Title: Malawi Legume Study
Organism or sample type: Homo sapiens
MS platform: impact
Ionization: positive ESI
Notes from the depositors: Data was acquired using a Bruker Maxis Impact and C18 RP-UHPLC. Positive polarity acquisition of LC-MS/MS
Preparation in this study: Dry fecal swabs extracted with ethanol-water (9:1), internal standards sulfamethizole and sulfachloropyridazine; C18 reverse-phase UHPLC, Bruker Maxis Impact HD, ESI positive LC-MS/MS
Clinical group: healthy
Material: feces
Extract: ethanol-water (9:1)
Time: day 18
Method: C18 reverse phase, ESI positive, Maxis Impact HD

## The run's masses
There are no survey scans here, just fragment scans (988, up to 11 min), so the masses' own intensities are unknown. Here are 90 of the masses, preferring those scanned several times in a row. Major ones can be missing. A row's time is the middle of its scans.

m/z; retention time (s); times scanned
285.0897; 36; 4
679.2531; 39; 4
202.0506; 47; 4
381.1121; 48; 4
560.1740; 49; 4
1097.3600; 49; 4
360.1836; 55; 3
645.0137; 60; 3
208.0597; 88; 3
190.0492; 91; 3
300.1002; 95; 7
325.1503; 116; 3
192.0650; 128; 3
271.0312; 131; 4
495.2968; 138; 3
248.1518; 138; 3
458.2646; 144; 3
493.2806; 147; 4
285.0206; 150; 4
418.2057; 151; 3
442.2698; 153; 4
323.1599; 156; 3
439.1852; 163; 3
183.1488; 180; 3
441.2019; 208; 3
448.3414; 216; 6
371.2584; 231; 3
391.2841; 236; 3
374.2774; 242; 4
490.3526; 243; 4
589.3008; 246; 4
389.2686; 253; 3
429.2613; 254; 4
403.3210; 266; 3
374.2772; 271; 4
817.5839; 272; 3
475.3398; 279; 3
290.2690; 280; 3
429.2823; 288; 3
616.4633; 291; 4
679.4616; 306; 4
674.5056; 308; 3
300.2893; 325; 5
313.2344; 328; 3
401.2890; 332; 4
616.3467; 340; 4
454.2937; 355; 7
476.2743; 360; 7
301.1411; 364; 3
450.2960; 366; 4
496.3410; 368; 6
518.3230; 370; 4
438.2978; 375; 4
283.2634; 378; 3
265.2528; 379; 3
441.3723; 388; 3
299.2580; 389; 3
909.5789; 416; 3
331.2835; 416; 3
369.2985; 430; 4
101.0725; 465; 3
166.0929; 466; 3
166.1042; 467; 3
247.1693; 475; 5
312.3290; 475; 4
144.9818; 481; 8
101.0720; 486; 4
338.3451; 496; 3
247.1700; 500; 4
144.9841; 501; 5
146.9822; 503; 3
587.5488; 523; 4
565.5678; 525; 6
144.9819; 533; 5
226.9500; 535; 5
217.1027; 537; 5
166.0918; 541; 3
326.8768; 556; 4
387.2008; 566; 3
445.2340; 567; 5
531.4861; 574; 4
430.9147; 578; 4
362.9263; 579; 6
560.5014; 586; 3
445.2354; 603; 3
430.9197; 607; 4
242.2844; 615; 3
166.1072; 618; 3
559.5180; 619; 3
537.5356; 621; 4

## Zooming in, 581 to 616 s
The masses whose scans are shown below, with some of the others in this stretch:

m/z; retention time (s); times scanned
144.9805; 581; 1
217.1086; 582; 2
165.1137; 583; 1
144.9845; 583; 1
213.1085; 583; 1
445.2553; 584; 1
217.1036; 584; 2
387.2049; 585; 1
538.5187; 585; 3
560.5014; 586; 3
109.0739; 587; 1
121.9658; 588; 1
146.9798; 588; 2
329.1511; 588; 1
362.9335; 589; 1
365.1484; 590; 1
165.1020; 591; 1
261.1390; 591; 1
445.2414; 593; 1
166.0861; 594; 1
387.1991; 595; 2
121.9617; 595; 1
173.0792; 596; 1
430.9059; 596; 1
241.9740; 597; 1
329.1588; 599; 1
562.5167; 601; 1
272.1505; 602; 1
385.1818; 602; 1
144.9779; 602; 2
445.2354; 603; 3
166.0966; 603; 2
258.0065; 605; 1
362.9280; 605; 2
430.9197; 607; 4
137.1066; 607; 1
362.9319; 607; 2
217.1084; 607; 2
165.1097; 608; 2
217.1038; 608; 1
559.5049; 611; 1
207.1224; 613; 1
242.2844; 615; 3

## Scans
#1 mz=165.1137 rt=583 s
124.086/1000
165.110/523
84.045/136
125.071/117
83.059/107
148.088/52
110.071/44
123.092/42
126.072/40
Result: Formula candidates: C8H13N4+, score 0.86. Assuming C8H13N4+: assigned product ions: 148.088 C8H10N3+, 124.086 C6H10N3+, 123.092 C7H11N2+, 110.071 C5H8N3+.

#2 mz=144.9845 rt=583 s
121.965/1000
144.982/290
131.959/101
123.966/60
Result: Ion formula probably C5H2N2NaS+. A better scan would help confirm this. Much of the strong signal is not assigned to this ion.

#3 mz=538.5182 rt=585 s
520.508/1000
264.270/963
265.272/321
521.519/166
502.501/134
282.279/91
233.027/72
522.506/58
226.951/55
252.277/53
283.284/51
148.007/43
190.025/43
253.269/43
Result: [M+H]+ of Cer 18:1;O2/16:0, C34H67NO3 (rule-based lipid annotation).
Fragment ions: 264.270: C18H34N+; 282.279: C18H36NO+; 502.501: C34H64NO+ (loss of 2 H2O); 520.508: C34H66NO2+ (loss of H2O)

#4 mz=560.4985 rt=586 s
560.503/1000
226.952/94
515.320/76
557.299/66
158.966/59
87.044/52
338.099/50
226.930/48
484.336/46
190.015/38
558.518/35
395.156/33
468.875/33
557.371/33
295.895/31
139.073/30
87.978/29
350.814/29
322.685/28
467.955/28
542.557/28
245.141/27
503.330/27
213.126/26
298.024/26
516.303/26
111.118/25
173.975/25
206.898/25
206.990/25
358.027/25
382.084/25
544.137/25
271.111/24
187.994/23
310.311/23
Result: Elutes with scan 3, and together they fit one molecule, C34H67NO3, as [M+H]+ there and [M+Na]+ here. The ion is then C34H67NNaO3+.

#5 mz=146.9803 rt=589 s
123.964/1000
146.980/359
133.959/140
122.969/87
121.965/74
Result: Likely inorganic or metal-containing ion.

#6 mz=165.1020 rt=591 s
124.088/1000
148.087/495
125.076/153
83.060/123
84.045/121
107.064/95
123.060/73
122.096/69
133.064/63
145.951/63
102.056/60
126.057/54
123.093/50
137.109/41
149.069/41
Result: Ion formula probably C9H13N2O+. Another ion of the same compound would help confirm this.
Fragment ions: 83.060: C4H7N2+ (loss of C5H6O); 84.045: C4H6NO+ (loss of C5H7N); 122.096: C8H12N+ (loss of HNCO)

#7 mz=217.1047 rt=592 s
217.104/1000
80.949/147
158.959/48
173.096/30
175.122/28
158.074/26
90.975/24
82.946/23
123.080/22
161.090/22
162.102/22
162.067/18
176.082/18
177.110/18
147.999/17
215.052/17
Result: Likely inorganic or metal-containing ion. A better scan would help confirm this.

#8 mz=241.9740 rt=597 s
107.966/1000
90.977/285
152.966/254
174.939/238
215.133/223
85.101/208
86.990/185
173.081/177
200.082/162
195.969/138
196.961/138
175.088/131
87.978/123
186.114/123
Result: Neutral losses: CH2O2 to 195.969.

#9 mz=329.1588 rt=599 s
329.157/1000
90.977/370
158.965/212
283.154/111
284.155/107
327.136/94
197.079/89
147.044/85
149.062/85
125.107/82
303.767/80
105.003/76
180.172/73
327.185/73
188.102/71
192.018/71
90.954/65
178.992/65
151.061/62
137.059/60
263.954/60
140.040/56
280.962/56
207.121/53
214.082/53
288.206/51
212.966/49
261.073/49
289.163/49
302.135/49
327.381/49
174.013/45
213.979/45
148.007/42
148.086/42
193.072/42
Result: Neutral losses: CH2O2 to 283.154. Low-mass fragments fit 125.107 C7H13N2+.

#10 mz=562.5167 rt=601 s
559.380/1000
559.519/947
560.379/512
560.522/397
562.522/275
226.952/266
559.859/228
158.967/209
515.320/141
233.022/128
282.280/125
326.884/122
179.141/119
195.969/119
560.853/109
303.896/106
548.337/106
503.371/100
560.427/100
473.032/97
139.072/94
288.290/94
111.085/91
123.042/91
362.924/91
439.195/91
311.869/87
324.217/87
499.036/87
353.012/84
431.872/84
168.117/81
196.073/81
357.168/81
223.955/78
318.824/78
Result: Ion formula probably C36H68NO3+. A better scan would help confirm this. Much of the strong signal is not assigned to this ion.

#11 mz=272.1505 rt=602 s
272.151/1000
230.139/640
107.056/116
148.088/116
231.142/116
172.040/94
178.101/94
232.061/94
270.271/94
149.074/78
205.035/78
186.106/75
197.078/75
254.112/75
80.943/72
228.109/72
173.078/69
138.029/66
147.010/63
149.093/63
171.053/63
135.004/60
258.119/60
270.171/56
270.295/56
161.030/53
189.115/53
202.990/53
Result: Neutral losses: C2H2O to 230.139.

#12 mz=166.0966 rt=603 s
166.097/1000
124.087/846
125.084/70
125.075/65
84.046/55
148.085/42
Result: Likely formula C8H11N3O ([M+H]+, ion C8H12N3O+). A better scan would help confirm this.
Ranked candidates for C8H11N3O [M+H]+: N-(2,5-dimethylpyrimidin-4-yl)acetamide, CC(=O)Nc1nc(C)ncc1C (in silico) 0.06; CC(=O)Nc1cnc(C)nc1C (in silico) 0.05; none of these 0.89
Fragment ions: 124.087: C6H10N3+ (loss of C2H2O); 166.097: C8H12N3O+ (precursor)

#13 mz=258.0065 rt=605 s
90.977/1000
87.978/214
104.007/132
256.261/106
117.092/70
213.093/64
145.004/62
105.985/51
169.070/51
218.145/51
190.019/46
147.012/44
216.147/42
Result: Likely inorganic or metal-containing ion. A better scan would help confirm this.

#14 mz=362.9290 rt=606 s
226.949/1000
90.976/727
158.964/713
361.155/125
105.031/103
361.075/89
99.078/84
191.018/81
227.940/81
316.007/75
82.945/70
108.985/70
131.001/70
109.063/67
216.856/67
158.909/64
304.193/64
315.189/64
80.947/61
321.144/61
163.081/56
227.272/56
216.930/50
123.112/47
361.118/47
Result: Likely salt cluster ion.

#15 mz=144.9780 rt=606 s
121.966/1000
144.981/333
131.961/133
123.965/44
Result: Likely inorganic or metal-containing ion.

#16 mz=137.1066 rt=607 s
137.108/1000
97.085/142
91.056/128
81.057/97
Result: Ion formula probably C8H13N2+. A better scan would help confirm this.

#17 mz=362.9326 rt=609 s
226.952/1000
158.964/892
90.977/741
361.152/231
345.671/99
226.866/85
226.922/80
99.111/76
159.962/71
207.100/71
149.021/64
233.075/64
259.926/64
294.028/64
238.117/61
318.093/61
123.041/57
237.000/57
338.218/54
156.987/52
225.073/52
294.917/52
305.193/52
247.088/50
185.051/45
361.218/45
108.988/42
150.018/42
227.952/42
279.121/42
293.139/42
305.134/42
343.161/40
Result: Likely inorganic or metal-containing ion.

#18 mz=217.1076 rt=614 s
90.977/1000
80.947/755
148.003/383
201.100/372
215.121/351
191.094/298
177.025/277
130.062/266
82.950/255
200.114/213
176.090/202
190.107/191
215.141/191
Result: Likely inorganic or metal-containing ion. A better scan would help confirm this.

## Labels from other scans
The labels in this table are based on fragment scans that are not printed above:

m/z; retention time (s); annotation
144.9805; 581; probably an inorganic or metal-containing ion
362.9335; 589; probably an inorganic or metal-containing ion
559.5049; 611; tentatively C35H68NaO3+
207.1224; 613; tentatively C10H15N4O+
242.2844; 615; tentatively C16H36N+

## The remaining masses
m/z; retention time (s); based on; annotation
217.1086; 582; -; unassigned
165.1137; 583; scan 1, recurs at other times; unassigned (perhaps background, or a peak's tail)
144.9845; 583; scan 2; tentatively C5H2N2NaS+ (the spectrum may be mixed)
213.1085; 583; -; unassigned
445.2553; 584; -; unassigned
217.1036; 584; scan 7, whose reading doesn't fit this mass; unassigned
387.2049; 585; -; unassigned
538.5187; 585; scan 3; Cer 18:1;O2/16:0, C34H67NO3 [M+H]+
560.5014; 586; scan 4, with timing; probably [M+Na]+ of the molecule that gives 538.5187 (Cer 18:1;O2/16:0)
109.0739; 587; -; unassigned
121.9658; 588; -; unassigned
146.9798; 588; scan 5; probably an inorganic or metal-containing ion
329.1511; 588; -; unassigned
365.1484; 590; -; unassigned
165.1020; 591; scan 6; tentatively C9H13N2O+
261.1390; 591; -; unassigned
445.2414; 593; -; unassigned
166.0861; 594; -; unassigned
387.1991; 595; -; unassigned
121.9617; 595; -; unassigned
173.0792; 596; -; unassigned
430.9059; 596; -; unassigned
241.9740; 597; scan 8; unassigned
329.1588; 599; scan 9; unassigned
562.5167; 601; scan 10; tentatively C36H68NO3+ (the spectrum may be mixed)
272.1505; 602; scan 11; unassigned
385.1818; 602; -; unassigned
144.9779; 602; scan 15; probably an inorganic or metal-containing ion
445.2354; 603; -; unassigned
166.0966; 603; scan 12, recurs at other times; probably C8H11N3O [M+H]+ (perhaps background, or a peak's tail)
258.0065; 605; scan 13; probably an inorganic or metal-containing ion
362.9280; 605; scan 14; probably a salt cluster ion
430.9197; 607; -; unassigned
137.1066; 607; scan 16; tentatively C8H13N2+
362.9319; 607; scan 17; probably an inorganic or metal-containing ion
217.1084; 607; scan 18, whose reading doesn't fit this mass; unassigned
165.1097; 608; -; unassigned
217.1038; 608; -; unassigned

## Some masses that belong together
- At 585 s, 2 masses probably come from one molecule, Cer 18:1;O2/16:0 (C34H67NO3): 538.5187 [M+H]+ and 560.5014 [M+Na]+.